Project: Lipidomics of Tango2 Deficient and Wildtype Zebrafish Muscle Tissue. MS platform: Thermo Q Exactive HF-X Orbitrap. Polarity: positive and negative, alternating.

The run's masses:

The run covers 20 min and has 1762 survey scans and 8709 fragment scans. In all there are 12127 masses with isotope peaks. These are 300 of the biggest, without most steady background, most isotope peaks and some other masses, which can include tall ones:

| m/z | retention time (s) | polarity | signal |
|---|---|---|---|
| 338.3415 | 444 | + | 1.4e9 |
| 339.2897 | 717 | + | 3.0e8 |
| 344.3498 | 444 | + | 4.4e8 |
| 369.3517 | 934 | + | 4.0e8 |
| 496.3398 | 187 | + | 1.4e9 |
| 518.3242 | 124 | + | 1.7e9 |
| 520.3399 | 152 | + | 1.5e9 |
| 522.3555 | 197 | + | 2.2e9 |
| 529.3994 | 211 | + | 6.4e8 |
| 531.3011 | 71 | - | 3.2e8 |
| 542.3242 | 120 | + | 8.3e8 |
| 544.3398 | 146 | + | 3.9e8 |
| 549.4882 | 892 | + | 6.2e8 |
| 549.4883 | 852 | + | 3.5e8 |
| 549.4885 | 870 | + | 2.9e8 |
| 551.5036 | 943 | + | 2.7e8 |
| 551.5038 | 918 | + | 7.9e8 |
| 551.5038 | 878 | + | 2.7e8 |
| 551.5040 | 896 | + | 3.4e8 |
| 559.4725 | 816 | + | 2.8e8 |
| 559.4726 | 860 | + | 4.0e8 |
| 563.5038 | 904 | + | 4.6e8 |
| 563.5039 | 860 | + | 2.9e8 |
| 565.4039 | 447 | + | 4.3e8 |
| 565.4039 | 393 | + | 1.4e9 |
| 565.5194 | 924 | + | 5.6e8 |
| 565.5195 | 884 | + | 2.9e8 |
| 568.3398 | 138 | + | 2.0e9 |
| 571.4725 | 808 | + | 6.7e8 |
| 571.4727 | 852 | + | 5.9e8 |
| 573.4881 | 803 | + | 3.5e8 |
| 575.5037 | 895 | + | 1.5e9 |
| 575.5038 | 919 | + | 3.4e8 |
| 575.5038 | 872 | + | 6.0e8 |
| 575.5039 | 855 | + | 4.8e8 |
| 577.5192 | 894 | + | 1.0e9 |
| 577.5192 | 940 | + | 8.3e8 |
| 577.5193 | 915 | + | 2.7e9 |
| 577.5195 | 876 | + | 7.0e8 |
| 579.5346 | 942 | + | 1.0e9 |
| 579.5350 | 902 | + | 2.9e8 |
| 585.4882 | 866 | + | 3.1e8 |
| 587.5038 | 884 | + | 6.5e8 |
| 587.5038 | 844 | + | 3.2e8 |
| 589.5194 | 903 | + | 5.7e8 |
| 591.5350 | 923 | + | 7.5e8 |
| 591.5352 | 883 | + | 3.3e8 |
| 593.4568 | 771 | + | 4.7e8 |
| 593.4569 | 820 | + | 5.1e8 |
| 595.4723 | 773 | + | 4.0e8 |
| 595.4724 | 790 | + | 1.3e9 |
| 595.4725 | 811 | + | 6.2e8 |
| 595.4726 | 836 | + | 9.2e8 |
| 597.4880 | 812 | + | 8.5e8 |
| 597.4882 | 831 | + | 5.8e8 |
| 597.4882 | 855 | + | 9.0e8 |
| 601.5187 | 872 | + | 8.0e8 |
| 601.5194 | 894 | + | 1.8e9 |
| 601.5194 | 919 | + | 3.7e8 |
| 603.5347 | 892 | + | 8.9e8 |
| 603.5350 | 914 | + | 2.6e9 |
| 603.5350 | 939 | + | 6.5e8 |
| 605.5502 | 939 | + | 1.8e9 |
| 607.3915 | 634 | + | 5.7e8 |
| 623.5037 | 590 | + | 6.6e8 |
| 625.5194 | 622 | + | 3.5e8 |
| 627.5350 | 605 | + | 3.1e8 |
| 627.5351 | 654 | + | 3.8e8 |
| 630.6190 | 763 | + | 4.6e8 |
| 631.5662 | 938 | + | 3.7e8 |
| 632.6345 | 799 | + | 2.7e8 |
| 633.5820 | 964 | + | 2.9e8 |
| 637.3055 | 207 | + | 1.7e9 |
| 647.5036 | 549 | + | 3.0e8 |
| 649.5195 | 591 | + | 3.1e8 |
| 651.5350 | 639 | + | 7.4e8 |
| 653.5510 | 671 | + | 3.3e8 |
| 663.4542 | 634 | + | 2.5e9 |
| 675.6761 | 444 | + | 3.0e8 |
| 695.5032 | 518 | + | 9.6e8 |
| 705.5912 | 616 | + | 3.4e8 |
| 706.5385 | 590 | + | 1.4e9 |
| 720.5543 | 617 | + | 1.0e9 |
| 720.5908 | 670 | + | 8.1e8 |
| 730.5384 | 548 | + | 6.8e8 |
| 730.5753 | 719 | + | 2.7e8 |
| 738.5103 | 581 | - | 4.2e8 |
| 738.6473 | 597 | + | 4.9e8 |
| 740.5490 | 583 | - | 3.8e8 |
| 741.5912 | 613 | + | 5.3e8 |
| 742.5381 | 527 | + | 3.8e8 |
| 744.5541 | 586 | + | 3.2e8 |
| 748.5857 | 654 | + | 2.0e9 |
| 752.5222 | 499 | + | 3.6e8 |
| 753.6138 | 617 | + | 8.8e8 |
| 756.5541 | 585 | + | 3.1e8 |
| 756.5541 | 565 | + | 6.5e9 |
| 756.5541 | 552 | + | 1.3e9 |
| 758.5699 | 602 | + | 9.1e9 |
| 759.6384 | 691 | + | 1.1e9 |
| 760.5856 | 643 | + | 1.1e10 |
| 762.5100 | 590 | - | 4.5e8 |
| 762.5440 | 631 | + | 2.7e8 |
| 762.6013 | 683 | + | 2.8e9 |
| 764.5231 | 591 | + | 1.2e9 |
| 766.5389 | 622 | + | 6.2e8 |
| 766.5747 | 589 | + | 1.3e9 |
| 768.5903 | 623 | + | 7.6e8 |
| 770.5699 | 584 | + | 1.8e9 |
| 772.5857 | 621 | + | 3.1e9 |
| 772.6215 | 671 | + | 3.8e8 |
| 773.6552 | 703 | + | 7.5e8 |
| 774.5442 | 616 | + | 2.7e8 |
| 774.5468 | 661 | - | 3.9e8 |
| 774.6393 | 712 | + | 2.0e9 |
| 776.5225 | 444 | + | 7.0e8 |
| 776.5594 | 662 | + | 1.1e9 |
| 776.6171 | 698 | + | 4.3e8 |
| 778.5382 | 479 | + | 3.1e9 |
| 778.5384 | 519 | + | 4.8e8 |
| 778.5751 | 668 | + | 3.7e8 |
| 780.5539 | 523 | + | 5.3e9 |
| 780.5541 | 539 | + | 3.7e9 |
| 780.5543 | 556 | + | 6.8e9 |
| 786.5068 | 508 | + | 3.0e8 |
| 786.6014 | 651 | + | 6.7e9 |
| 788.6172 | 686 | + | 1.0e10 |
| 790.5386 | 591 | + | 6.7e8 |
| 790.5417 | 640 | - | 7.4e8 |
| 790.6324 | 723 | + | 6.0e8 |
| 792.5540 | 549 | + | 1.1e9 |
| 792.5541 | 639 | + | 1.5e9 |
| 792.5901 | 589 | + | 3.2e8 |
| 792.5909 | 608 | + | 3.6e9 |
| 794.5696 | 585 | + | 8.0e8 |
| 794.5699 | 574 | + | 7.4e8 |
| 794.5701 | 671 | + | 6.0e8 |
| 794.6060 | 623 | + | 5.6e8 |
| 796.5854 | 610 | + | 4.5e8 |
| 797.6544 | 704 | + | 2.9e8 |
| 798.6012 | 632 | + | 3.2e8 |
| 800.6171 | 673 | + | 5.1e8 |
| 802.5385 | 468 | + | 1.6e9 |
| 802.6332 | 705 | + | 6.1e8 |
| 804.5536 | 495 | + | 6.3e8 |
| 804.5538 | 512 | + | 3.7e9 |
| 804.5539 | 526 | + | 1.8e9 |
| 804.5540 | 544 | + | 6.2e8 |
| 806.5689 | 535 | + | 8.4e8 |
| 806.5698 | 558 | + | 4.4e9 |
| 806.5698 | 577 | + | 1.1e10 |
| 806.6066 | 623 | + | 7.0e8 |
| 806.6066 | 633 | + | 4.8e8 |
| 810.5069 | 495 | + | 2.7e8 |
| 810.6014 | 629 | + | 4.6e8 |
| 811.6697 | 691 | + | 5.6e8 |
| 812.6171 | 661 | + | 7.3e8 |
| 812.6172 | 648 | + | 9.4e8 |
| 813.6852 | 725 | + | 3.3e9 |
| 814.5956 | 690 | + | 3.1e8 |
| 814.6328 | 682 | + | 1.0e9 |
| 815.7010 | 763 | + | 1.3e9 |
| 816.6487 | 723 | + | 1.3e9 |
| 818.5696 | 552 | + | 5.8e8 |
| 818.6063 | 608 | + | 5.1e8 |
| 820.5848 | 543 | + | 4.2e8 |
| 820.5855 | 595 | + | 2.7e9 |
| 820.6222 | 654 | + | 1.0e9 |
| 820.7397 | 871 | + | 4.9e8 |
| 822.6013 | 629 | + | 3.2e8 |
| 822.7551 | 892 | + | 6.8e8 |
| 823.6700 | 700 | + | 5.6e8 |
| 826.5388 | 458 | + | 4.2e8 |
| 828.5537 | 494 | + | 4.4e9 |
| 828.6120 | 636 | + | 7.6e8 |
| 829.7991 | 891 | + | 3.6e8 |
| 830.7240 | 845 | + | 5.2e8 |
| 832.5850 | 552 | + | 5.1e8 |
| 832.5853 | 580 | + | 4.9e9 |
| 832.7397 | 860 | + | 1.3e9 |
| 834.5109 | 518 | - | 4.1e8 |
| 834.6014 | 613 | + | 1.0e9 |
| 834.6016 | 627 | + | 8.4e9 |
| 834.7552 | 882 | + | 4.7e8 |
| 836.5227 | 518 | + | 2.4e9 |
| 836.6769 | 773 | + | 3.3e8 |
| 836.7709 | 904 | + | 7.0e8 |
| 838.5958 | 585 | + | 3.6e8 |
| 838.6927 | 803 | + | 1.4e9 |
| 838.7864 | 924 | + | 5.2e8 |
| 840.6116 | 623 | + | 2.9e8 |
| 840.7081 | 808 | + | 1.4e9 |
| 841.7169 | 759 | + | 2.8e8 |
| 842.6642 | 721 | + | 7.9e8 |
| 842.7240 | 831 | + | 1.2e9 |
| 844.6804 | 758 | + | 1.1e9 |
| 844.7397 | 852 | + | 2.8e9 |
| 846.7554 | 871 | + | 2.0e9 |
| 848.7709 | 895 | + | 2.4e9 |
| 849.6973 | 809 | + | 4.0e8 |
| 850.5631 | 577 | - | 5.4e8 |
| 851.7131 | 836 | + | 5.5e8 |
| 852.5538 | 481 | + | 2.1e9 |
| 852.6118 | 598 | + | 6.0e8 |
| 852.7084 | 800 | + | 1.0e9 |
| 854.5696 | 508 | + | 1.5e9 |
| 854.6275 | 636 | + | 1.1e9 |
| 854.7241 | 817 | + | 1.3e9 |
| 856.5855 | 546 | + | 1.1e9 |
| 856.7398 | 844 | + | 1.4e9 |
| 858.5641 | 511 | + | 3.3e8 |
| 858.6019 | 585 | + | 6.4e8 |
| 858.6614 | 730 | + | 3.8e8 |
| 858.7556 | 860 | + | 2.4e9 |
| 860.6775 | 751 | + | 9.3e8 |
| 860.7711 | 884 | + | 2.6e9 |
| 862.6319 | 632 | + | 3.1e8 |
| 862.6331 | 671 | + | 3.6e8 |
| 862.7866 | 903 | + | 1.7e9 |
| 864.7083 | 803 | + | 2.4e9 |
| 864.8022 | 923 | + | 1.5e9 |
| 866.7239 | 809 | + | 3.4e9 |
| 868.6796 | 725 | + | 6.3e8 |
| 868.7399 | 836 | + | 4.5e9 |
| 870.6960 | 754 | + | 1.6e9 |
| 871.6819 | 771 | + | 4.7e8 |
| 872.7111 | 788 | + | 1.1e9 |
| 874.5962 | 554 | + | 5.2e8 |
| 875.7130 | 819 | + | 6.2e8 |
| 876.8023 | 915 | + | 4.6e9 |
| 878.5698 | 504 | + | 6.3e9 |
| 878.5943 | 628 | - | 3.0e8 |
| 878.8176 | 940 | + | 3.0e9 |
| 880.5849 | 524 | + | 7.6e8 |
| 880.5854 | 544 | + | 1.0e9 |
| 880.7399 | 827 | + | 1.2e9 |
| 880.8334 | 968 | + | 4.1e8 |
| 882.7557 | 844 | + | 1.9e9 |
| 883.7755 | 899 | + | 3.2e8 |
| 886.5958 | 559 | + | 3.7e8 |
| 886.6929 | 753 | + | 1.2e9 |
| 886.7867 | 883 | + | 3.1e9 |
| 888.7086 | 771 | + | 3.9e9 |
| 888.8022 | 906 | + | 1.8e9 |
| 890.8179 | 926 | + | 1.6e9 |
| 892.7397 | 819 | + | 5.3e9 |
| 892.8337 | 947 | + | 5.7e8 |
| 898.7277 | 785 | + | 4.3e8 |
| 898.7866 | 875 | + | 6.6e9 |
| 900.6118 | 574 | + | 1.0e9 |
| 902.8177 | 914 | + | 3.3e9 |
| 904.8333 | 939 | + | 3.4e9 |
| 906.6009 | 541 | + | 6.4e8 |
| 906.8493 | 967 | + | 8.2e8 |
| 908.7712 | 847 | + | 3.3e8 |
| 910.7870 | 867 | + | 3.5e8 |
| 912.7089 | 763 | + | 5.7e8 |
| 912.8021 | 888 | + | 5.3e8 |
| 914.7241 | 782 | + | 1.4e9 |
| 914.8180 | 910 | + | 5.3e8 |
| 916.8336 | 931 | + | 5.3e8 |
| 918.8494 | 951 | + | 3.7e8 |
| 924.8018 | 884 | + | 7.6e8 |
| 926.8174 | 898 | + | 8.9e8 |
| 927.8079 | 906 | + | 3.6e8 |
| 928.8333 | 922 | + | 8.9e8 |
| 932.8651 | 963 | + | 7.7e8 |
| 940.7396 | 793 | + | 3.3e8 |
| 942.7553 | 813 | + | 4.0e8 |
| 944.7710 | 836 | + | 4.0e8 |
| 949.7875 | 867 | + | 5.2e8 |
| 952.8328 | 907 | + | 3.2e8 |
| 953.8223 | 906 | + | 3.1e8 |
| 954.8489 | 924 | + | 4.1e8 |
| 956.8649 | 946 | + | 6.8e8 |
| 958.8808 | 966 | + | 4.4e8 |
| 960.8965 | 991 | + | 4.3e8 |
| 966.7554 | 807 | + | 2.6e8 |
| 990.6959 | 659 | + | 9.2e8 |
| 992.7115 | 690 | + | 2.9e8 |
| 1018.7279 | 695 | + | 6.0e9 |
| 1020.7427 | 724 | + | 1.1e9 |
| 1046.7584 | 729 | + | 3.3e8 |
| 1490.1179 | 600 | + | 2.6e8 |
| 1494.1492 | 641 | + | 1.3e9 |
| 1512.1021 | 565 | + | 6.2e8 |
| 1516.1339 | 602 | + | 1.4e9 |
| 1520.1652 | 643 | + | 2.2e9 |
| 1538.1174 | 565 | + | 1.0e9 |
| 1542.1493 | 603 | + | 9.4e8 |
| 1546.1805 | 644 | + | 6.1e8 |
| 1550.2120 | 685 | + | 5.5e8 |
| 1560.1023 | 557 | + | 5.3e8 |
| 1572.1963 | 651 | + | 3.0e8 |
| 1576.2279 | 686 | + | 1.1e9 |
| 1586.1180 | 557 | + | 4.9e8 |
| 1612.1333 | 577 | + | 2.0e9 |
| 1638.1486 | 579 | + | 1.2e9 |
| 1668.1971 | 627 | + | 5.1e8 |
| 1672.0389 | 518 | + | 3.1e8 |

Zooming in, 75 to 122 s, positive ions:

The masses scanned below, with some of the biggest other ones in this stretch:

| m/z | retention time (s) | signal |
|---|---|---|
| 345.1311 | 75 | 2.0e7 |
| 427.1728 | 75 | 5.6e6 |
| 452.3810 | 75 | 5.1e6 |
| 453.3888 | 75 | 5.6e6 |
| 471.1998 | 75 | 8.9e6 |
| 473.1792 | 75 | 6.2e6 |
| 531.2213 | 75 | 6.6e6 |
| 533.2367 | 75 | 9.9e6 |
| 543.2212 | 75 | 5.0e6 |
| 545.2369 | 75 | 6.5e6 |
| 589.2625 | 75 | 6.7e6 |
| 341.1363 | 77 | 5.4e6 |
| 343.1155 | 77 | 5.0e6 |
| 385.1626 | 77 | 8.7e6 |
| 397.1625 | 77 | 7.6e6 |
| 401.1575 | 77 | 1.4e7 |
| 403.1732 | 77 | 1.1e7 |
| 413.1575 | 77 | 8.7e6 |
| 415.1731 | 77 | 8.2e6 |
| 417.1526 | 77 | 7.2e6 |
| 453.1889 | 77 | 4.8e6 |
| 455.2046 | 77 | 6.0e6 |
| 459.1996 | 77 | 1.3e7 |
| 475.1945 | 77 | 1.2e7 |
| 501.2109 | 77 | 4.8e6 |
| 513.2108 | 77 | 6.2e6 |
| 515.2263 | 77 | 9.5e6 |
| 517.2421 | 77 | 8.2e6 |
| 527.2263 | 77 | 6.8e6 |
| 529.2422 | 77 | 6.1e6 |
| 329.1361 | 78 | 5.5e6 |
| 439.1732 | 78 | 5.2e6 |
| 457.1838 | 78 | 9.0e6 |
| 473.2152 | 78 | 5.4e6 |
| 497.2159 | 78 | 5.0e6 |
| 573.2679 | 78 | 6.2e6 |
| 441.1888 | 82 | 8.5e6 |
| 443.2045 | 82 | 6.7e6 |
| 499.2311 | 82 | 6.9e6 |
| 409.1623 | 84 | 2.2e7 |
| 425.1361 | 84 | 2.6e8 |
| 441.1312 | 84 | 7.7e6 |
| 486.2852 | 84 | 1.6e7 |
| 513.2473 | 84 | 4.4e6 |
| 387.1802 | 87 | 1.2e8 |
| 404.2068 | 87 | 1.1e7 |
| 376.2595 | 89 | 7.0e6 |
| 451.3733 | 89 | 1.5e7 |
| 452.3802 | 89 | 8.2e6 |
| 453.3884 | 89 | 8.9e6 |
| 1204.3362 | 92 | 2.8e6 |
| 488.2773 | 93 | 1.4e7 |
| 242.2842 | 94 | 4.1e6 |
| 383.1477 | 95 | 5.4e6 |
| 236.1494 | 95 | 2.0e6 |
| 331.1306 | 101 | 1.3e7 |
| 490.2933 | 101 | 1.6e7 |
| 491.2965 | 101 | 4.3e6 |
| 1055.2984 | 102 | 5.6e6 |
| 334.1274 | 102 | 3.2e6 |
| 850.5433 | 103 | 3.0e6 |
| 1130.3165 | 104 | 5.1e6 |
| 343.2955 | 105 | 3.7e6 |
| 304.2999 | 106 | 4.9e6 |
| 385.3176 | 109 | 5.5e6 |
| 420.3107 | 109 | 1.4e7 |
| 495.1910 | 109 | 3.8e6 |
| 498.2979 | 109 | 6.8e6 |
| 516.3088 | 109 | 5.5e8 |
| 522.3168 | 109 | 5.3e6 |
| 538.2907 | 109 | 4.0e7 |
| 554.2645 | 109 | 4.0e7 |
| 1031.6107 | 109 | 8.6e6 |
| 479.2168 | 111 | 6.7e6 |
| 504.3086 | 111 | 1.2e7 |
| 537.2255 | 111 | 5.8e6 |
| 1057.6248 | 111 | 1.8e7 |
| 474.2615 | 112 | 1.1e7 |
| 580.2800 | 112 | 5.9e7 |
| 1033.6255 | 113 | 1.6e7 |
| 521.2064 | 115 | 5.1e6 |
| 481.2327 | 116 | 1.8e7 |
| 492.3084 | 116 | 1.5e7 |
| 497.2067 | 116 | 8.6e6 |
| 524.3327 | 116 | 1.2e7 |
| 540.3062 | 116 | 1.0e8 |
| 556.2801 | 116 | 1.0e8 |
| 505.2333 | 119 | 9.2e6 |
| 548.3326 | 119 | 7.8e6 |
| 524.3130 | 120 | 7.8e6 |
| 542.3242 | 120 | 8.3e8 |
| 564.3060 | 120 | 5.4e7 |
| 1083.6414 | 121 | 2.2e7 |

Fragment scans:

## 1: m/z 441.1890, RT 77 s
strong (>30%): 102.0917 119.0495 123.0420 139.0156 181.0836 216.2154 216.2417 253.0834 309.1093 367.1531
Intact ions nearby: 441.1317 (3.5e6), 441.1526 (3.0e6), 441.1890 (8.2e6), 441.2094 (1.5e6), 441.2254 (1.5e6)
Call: Ion formula probably C23H30NaO7+. This ion alone may not settle the call. The spectrum may be mixed.
Annotated peaks:
  m/z 119.0495 C8H7O+
  m/z 123.0420 C5H8NaO2+
  m/z 181.0836 C8H14NaO3+
  m/z 367.1531 C20H24NaO5+ loss of C3H6O2

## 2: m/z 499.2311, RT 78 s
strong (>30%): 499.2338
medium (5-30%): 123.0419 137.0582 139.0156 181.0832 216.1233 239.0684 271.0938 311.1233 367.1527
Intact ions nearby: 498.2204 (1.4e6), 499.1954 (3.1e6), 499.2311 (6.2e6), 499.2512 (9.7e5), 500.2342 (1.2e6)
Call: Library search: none. No confident formula.

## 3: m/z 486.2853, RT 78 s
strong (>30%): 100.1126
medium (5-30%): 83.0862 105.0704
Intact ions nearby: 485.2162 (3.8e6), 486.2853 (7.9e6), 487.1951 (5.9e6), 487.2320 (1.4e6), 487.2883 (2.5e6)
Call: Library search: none. No confident formula. Small ions: 105.0704 C8H9+, 100.1126 C6H14N+, 83.0862 C6H11+.

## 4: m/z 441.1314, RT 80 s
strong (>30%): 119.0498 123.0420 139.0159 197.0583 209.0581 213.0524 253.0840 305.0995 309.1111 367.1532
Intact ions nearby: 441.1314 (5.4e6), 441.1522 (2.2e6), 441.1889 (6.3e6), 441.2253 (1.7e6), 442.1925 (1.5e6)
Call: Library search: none. No confident formula. The spectrum may be mixed.

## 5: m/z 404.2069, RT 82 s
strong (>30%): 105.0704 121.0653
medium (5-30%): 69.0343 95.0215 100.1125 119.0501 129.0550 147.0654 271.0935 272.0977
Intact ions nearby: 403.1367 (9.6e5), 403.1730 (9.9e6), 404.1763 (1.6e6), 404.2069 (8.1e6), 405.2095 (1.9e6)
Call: Ion C22H30NO6+, likely [M+NH4]+ of C22H26O6; structure open.
Structure candidates for C22H26O6 [M+NH4]+, most likely first:
  Cc1ccc(C2OC3COC(c4ccc(C)cc4)OC3C(C(O)CO)O2)cc1 (0.27)
  Cc1ccc(C2OCC(C(O)C(O)C3COC(c4ccc(C)cc4)O3)O2)cc1 (0.07)
  Cc1ccccc1C1(C)OC2COC(c3ccccc3)OC2C(C(O)CO)O1 (0.04)
  Cc1ccc(C2OCC(C3OC(c4ccc(C)cc4)OC3C(O)CO)O2)cc1 (0.03)
  not listed (0.59)
Annotated peaks:
  m/z 69.0343 C4H5O+
  m/z 105.0704 C8H9+
  m/z 119.0501 C8H7O+
  m/z 121.0653 C8H9O+
  m/z 129.0550 C6H9O3+
  m/z 147.0654 C6H11O4+

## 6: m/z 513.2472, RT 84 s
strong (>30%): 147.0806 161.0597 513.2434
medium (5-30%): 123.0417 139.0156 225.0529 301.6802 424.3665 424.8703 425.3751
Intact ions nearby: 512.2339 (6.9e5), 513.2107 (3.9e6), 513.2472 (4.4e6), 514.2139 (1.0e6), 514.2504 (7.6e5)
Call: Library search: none. No confident formula. The spectrum may be mixed.

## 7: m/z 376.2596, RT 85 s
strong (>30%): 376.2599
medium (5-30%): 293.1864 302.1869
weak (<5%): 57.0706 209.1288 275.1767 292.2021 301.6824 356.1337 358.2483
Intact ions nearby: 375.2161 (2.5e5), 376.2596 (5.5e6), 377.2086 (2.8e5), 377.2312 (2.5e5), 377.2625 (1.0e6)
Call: Likely CC(C)(C)C(=O)Nc1cc(NC(=O)C(C)(C)C)cc(NC(=O)C(C)(C)C)c1 (C21H33N3O3, [M+H]+). Likely class: Benzene and substituted derivatives.
Structure candidates for C21H33N3O3 [M+H]+, most likely first:
  CC(C)(C)C(=O)Nc1cc(NC(=O)C(C)(C)C)cc(NC(=O)C(C)(C)C)c1 (0.76)
  not listed (0.24)
Annotated peaks:
  m/z 57.0706 C4H9+ from *C(C)(C)C
  m/z 209.1288 C11H17N2O2+
  m/z 275.1767 C16H23N2O2+ from *c1cc(NC(=O)C(C)(C)C)cc(NC(=O)C(C)(C)C)c1
  m/z 292.2021 C16H26N3O2+ from *Nc1cc(NC(=O)C(C)(C)C)cc(NC(=O)C(C)(C)C)c1
  m/z 293.1864 C16H25N2O3+ loss of C5H9N
  m/z 302.1869 C17H24N3O2+ loss of C4H10O
  m/z 376.2599 precursor

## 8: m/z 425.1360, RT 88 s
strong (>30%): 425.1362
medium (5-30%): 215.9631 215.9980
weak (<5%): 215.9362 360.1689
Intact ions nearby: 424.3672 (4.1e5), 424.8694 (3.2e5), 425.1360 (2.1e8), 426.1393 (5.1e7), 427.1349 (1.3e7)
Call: Appears at about the same time as scan 5, and the two masses fit one molecule, C22H26O6, as [M+NH4]+ there and [M+K]+ here. The ion is then C22H26KO6+.

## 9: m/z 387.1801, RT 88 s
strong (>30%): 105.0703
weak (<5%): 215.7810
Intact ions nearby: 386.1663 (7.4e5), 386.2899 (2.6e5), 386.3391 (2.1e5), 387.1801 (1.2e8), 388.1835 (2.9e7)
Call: Comes out with scan 5, and the two masses fit one molecule, C22H26O6, as [M+NH4]+ there and [M+H]+ here. Tentatively Cc1ccc(C2OC3COC(c4ccc(C)cc4)OC3C(C(O)CO)O2)cc1 (C22H26O6, [M+H]+).
Structure candidates for C22H26O6 [M+H]+, most likely first:
  Cc1ccc(C2OC3COC(c4ccc(C)cc4)OC3C(C(O)CO)O2)cc1 (0.69)
  not listed (0.31)
Annotated peaks:
  m/z 105.0703 C8H9+

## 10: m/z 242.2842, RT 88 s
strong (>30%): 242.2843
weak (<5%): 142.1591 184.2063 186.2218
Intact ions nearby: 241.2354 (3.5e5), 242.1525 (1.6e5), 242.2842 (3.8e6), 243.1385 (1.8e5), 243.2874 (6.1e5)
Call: Tentatively Tetrabutylammonium, CCCC[N+](CCCC)(CCCC)CCCC (C16H36N, [M]+). Likely class: Organonitrogen compounds.
Structure candidates for C16H36N [M]+, most likely first:
  Tetrabutylammonium, CCCC[N+](CCCC)(CCCC)CCCC (0.54)
  not listed (0.46)
Annotated peaks:
  m/z 142.1591 C9H20N+
  m/z 184.2063 C12H26N+ loss of C4H10
  m/z 186.2218 C12H28N+ loss of C4H8
  m/z 242.2843 precursor

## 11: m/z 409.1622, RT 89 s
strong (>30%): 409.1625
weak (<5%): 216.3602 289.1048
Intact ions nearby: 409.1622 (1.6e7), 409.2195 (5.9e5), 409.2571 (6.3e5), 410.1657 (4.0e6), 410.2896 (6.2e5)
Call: Comes out with scan 9, and together they fit one molecule, C22H26O6, as [M+H]+ there and [M+Na]+ here. That would make the ion C22H26NaO6+.

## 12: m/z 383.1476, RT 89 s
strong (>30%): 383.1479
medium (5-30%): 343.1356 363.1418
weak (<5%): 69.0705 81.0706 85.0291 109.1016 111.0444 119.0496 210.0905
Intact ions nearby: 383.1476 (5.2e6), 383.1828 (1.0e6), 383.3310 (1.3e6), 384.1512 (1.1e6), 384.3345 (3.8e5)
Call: Ion formula probably C20H24NaO6+. This ion alone may not settle the call.

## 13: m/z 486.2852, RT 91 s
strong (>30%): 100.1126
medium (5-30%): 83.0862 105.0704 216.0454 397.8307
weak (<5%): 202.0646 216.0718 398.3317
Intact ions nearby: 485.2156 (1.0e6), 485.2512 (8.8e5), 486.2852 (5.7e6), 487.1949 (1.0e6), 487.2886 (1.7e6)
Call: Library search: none. No confident formula. Small ions: 105.0704 C8H9+, 100.1126 C6H14N+, 83.0862 C6H11+.

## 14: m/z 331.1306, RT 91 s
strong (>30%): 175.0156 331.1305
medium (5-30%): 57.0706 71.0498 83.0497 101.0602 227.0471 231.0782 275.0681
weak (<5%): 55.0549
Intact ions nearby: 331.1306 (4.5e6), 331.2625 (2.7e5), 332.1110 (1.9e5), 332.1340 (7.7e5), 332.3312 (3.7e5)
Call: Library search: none. Candidate ion formulas, none certain: C15H24O6P+, score 0.72; C20H20NaO3+, score 0.15. The first would be C15H23O6P as [M+H]+. Under C15H24O6P+: fragments: 275.0681 C11H16O6P+, 231.0782 C10H16O4P+, 227.0471 C10H12O4P+, 175.0156 C6H8O4P+, 101.0602 C5H9O2+, 83.0497 C5H7O+, 71.0498 C4H7O+, 57.0706 C4H9+. Neutral losses: C4H8 to 275.0681.

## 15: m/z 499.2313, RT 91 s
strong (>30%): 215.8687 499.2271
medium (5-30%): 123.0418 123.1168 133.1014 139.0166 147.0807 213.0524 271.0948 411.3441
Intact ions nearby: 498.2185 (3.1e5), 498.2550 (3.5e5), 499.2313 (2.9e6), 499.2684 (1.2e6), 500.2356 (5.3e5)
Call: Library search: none. No confident formula. Small ions: 133.1014 C10H13+, 123.1168 C9H15+.

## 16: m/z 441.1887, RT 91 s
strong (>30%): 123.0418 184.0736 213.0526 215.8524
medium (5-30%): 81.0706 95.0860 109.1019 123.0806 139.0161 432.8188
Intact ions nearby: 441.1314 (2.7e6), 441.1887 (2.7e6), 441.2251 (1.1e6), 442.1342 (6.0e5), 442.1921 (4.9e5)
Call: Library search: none. No confident formula. Small ions: 109.1019 C8H13+, 95.0860 C7H11+, 81.0706 C6H9+. The spectrum may be mixed.

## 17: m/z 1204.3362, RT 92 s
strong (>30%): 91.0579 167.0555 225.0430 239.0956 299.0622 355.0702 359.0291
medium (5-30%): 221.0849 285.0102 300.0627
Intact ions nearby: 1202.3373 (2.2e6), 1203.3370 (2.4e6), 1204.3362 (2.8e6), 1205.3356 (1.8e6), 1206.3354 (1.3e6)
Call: Reads as siloxane background ion.

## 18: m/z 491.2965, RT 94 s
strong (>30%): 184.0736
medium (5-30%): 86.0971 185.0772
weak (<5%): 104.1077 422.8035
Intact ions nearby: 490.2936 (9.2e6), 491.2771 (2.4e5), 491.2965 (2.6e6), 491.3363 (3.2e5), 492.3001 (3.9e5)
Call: Probably LPC 16:3, C24H44NO7P, as [M+H]+. What was isolated is the M+1 isotope of that ion.

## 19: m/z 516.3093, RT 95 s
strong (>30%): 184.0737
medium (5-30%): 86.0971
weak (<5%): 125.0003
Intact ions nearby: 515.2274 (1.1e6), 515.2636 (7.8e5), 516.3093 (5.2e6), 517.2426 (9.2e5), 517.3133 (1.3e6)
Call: [M+H]+ of LPC 18:4, C26H46NO7P.
Annotated peaks:
  m/z 86.0971 C5H12N+
  m/z 184.0737 C5H15NO4P+

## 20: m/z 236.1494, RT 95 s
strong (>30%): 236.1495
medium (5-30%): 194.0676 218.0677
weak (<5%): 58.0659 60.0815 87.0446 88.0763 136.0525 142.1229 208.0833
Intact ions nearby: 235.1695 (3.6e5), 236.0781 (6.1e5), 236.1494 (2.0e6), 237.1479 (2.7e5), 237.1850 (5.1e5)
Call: Ion formula probably C10H22NO5+. This spectrum alone may not be enough to confirm it.

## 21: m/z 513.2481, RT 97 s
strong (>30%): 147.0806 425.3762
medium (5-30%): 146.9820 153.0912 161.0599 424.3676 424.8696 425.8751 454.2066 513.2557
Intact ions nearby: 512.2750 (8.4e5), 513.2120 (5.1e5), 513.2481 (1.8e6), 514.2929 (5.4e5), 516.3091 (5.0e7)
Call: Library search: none. No confident formula.

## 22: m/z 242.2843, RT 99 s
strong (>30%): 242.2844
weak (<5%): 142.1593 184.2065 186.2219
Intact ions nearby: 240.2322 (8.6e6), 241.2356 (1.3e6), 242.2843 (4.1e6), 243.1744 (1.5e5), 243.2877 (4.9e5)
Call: Tentatively Tetrabutylammonium, CCCC[N+](CCCC)(CCCC)CCCC (C16H36N, [M]+). Likely class: Organonitrogen compounds.
Structure candidates for C16H36N [M]+, most likely first:
  Tetrabutylammonium, CCCC[N+](CCCC)(CCCC)CCCC (0.54)
  not listed (0.46)
Annotated peaks:
  m/z 142.1593 C9H20N+
  m/z 184.2065 C12H26N+ loss of C4H10
  m/z 186.2219 C12H28N+ loss of C4H8
  m/z 242.2844 precursor

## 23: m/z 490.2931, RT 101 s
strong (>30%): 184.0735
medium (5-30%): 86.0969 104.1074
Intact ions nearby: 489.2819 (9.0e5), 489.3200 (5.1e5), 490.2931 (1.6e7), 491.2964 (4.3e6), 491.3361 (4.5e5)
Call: Ion formula C22H46NNaO7P+; adduct and structure open. Likely class: Glycerophospholipids.
Annotated peaks:
  m/z 86.0969 C5H12N+
  m/z 104.1074 C5H14NO+

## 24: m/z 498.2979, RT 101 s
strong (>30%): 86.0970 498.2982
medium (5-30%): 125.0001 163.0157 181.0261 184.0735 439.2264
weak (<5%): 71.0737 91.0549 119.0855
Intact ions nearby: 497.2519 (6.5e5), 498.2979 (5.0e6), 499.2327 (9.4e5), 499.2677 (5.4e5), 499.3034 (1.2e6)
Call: Ion formula probably C26H45NO6P+. This ion alone may not settle the call.
Annotated peaks:
  m/z 86.0970 C5H12N+
  m/z 91.0549 C7H7+
  m/z 119.0855 C9H11+
  m/z 125.0001 C2H6O4P+
  m/z 163.0157 C5H8O4P+
  m/z 181.0261 C5H10O5P+
  m/z 184.0735 C5H15NO4P+
  m/z 439.2264 C23H36O6P+ loss of C3H9N
  m/z 498.2982 precursor

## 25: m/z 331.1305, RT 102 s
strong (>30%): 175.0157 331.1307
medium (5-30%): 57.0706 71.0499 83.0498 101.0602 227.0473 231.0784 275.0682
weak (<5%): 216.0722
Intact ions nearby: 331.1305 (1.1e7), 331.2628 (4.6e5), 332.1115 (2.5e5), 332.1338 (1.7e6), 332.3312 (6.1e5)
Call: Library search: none. Candidate ion formulas, none certain: C15H24O6P+, score 0.81. The first would be C15H23O6P as [M+H]+. Under C15H24O6P+: peaks explained: 275.0682 C11H16O6P+, 231.0784 C10H16O4P+, 227.0473 C10H12O4P+, 175.0157 C6H8O4P+, 101.0602 C5H9O2+, 83.0498 C5H7O+, 71.0499 C4H7O+, 57.0706 C4H9+. Neutral losses: C4H8 to 275.0682.

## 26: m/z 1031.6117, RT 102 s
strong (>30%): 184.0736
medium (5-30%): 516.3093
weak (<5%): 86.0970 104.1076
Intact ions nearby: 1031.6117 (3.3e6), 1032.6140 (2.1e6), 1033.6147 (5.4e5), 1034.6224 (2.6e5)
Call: Elutes with scan 19, and together they fit one molecule, C26H46NO7P, as [M+H]+ there and [2M+H]+ here. Probably LPC 18:4, C26H46NO7P, as [2M+H]+. This ion alone may not settle the call.
Annotated peaks:
  m/z 86.0970 C5H12N+
  m/z 184.0736 C5H15NO4P+
  m/z 516.3093 C26H47NO7P+

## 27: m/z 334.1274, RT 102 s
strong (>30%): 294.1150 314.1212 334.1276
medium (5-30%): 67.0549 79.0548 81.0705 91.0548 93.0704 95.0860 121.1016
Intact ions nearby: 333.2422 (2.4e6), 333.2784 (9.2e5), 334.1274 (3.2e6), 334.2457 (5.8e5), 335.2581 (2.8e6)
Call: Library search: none. No confident formula. Neutral losses: HF to 314.1212. Small ions: 121.1016 C9H13+, 95.0860 C7H11+, 93.0704 C7H9+, 91.0548 C7H7+, 81.0705 C6H9+, 79.0548 C6H7+, 67.0549 C5H7+.

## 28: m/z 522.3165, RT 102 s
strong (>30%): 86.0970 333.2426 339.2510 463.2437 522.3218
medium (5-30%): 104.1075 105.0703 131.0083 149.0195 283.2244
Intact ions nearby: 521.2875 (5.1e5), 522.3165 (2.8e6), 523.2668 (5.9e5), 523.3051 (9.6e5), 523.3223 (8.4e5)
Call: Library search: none. No confident formula. Neutral losses: C3H9N to 463.2437. Small ions: 105.0703 C8H9+, 104.1075 C5H14NO+, 86.0970 C5H12N+.

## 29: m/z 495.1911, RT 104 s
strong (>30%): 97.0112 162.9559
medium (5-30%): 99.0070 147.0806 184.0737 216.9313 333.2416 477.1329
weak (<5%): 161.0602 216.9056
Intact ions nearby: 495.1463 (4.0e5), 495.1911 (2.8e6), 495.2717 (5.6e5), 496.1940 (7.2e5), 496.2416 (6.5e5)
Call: Ion formula probably C23H37KO7P+. This ion alone may not settle the call.

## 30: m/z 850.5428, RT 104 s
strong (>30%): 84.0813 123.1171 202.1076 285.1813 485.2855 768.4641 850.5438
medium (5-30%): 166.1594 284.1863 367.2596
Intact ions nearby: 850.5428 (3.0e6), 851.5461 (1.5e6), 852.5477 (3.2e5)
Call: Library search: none. No confident formula. Small ions: 166.1594 C11H20N+, 123.1171 C9H15+, 84.0813 C5H10N+.

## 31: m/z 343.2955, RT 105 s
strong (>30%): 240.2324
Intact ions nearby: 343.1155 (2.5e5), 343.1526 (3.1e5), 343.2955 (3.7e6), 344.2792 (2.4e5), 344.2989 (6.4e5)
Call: Ion formula C19H39N2O3+; adduct and structure open. A better scan would help confirm this.
Annotated peaks:
  m/z 240.2324 C15H30NO+

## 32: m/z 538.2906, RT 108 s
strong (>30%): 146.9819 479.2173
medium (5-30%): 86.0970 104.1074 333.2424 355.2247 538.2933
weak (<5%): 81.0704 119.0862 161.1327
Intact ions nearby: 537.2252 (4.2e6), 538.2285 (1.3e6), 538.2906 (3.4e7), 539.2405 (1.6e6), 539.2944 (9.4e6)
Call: This mass peaks at the same time as that of scan 19, and the two masses fit one molecule, C26H46NO7P, as [M+H]+ there and [M+Na]+ here. So this ion is probably C26H46NNaO7P+.
Annotated peaks:
  m/z 86.0970 C5H12N+
  m/z 104.1074 C5H14NO+
  m/z 146.9819 C2H5NaO4P+
  m/z 479.2173 C23H37NaO7P+ loss of C3H9N
  m/z 538.2933 precursor

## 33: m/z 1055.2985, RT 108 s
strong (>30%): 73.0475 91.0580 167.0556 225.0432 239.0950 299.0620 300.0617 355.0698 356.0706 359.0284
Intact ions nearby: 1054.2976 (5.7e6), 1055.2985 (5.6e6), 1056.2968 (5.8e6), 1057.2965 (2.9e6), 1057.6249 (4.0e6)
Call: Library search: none. No confident formula.

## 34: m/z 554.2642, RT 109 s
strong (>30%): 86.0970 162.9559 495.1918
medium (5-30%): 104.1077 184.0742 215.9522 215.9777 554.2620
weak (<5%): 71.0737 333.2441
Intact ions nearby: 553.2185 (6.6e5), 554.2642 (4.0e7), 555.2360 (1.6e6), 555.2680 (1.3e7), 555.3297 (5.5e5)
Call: This mass peaks at the same time as that of scan 19, and together they fit one molecule, C26H46NO7P, as [M+H]+ there and [M+K]+ here. A weak lead: LPC 18:4, C26H46NO7P, [M+K]+.
Annotated peaks:
  m/z 86.0970 C5H12N+
  m/z 104.1077 C5H14NO+
  m/z 162.9559 C2H5KO4P+
  m/z 333.2441 C21H33O3+
  m/z 495.1918 C23H37KO7P+ loss of C3H9N
  m/z 554.2620 precursor

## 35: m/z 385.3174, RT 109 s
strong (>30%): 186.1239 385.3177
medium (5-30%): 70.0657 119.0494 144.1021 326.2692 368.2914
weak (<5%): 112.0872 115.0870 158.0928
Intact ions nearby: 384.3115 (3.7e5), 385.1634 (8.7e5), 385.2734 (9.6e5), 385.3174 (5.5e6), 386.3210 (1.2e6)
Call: [M+H]+ of C20H40N4O3; probably Ethyl lauroyl arginate, CCCCCCCCCCCC(=O)NC(CCCN=C(N)N)C(=O)OCC or a near isomer. Likely class: Carboxylic acids and derivatives.
Annotated peaks:
  m/z 70.0657 C4H8N+
  m/z 112.0872 C5H10N3+
  m/z 115.0870 C5H11N2O+
  m/z 119.0494 C8H7O+
  m/z 144.1021 C7H14NO2+
  m/z 158.0928 C6H12N3O2+
  m/z 186.1239 C8H16N3O2+
  m/z 368.2914 C20H38N3O3+ loss of NH3
  m/z 385.3177 precursor

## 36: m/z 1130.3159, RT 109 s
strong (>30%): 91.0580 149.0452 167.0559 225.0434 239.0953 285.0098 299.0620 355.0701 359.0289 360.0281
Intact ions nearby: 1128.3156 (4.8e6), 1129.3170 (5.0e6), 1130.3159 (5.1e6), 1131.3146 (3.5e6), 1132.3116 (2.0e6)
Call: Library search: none. No confident formula. Small ions: 149.0452 C5H9O5+.

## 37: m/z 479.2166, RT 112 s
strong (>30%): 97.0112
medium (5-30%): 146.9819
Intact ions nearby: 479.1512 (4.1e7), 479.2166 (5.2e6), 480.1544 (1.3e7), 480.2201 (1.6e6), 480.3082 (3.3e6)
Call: Ion formula C23H37NaO7P+; adduct and structure open. This ion alone may not settle the call. Some main peaks are unassigned, so the spectrum may be mixed. The spectrum may be mixed.

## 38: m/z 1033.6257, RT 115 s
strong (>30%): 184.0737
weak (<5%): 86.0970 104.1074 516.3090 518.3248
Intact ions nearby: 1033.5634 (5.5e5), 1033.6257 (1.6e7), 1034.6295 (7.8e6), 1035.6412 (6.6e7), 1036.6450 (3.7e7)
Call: A weak lead: LPC 17:2, C25H48NO7P, [2M+Na]+. This ion alone may not settle the call.
Annotated peaks:
  m/z 86.0970 C5H12N+
  m/z 104.1074 C5H14NO+

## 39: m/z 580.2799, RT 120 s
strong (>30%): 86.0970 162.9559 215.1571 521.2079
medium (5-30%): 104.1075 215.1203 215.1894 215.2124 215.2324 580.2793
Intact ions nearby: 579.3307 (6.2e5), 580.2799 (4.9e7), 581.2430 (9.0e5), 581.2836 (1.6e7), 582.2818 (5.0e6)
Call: A weak lead: LPC 20:5, C28H48NO7P, [M+K]+.
Annotated peaks:
  m/z 86.0970 C5H12N+
  m/z 104.1075 C5H14NO+
  m/z 162.9559 C2H5KO4P+
  m/z 521.2079 C25H39KO7P+ loss of C3H9N
  m/z 580.2793 precursor

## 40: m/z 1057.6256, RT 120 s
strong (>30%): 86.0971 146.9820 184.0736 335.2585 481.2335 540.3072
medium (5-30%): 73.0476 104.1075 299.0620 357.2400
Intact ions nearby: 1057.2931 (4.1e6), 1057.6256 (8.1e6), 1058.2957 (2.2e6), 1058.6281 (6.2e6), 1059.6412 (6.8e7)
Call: A weak lead: LPC 18:3, C26H48NO7P, [2M+Na]+. This ion alone may not settle the call.
Annotated peaks:
  m/z 86.0971 C5H12N+
  m/z 104.1075 C5H14NO+
  m/z 146.9820 C2H5NaO4P+

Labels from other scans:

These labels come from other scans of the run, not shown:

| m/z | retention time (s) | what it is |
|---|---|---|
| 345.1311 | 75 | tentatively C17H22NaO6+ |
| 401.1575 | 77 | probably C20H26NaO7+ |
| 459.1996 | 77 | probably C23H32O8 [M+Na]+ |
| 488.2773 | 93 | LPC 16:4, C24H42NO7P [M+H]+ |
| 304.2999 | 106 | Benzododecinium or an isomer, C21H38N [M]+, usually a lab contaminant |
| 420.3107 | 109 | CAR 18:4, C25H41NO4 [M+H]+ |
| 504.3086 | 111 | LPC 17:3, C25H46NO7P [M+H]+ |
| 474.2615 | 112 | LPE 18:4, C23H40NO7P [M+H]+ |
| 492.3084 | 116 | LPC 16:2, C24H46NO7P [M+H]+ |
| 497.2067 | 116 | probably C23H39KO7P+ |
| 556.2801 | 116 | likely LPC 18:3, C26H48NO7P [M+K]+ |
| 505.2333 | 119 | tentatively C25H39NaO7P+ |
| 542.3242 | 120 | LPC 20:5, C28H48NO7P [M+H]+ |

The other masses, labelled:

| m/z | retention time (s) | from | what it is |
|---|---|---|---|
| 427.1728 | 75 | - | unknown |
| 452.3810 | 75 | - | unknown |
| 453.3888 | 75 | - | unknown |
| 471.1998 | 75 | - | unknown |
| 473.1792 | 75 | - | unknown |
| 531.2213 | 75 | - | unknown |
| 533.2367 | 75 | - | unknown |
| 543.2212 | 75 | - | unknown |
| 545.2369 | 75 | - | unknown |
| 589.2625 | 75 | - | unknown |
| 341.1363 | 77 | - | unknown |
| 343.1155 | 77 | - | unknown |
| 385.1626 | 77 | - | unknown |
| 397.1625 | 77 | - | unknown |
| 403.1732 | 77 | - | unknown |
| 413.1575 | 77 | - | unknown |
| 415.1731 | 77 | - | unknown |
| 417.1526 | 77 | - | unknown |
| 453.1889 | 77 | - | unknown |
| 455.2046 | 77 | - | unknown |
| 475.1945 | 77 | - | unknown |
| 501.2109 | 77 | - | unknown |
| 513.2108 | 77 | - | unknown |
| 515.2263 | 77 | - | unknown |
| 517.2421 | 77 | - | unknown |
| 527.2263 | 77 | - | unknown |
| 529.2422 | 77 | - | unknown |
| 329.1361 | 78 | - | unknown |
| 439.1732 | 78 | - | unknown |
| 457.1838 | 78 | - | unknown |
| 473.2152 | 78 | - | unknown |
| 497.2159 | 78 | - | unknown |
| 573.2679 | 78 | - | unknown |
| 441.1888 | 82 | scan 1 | tentatively C23H30NaO7+ (the spectrum may be mixed) |
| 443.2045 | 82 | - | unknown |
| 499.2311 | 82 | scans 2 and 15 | unknown |
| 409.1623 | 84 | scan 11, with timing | probably [M+Na]+ of the molecule that gives 387.1802 (C22H26O6) |
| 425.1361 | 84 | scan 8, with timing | probably [M+K]+ of the molecule that gives 387.1802 (C22H26O6) |
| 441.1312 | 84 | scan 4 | unknown |
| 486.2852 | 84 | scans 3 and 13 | unknown |
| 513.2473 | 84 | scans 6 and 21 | unknown |
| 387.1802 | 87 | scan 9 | tentatively Cc1ccc(C2OC3COC(c4ccc(C)cc4)OC3C(C(O)CO)O2)cc1, C22H26O6 [M+H]+ |
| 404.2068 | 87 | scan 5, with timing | probably [M+NH4]+ of the molecule that gives 387.1802 (C22H26O6) |
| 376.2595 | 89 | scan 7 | likely CC(C)(C)C(=O)Nc1cc(NC(=O)C(C)(C)C)cc(NC(=O)C(C)(C)C)c1, C21H33N3O3 [M+H]+, usually a lab contaminant |
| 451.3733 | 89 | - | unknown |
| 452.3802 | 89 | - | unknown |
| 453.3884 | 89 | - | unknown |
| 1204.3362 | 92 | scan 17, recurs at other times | probably a siloxane background ion (perhaps background, or a peak's tail) |
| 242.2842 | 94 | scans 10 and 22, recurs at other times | tentatively Tetrabutylammonium, C16H36N [M]+, usually a lab contaminant (perhaps background, or a peak's tail) |
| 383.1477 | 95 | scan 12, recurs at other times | tentatively C20H24NaO6+ (perhaps background, or a peak's tail) |
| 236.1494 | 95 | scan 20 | tentatively C10H22NO5+ |
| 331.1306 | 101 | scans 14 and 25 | unknown |
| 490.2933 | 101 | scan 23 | C22H46NNaO7P+ |
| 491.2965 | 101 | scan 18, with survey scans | probably an isotope peak of 490.2933 |
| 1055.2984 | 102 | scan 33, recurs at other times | unknown (perhaps background, or a peak's tail) |
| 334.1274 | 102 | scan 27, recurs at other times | unknown (perhaps background, or a peak's tail) |
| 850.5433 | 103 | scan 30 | unknown |
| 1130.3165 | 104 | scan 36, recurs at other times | unknown (perhaps background, or a peak's tail) |
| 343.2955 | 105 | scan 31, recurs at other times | probably C19H39N2O3+ (perhaps background, or a peak's tail) |
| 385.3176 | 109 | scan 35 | likely Ethyl lauroyl arginate or an isomer, C20H40N4O3 [M+H]+ |
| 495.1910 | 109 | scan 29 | tentatively C23H37KO7P+ |
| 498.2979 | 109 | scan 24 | tentatively C26H45NO6P+ |
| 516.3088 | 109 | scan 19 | LPC 18:4, C26H46NO7P [M+H]+ |
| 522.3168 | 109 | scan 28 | unknown |
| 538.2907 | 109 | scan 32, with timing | probably [M+Na]+ of the molecule that gives 516.3088 (LPC 18:4) |
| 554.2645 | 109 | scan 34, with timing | probably [M+K]+ of the molecule that gives 516.3088 (LPC 18:4) |
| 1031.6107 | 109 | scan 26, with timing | probably [2M+H]+ of the molecule that gives 516.3088 (LPC 18:4) |
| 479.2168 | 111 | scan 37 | probably C23H37NaO7P+ (the spectrum may be mixed) |
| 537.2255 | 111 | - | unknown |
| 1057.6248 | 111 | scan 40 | tentatively LPC 18:3, C26H48NO7P [2M+Na]+ |
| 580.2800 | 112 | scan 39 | tentatively LPC 20:5, C28H48NO7P [M+K]+ |
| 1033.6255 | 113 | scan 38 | tentatively LPC 17:2, C25H48NO7P [2M+Na]+ |
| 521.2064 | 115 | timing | probably an in-source fragment of the molecule that gives 580.2800 (tentatively LPC 20:5) |
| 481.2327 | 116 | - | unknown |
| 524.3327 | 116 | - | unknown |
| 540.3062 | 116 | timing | probably [M+Na]+ of the molecule that gives 556.2801 (likely LPC 18:3) |
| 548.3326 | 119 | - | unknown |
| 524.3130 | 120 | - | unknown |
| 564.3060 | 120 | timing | probably [M+Na]+ of the molecule that gives 542.3242 (LPC 20:5) |
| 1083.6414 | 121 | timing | probably [2M+H]+ of the molecule that gives 542.3242 (LPC 20:5) |

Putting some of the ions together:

- At 87 s, 4 masses probably come from one molecule, tentatively Cc1ccc(C2OC3COC(c4ccc(C)cc4)OC3C(C(O)CO)O2)cc1 (C22H26O6): 387.1802 [M+H]+, 409.1623 [M+Na]+, 404.2068 [M+NH4]+ and 425.1361 [M+K]+.
- At 109 s, 4 masses probably come from one molecule, LPC 18:4 (C26H46NO7P): 516.3088 [M+H]+, 538.2907 [M+Na]+, 554.2645 [M+K]+ and 1031.6107 [2M+H]+.
- At 112 s, 2 masses probably come from one molecule, tentatively LPC 20:5 (C28H48NO7P): 580.2800 [M+K]+ and 521.2064 fragment.
- At 116 s, 2 masses probably come from one molecule, likely LPC 18:3 (C26H48NO7P): 556.2801 [M+K]+ and 540.3062 [M+Na]+.
- At 120 s, 3 masses probably come from one molecule, LPC 20:5 (C28H48NO7P): 542.3242 [M+H]+, 564.3060 [M+Na]+ and 1083.6414 [2M+H]+.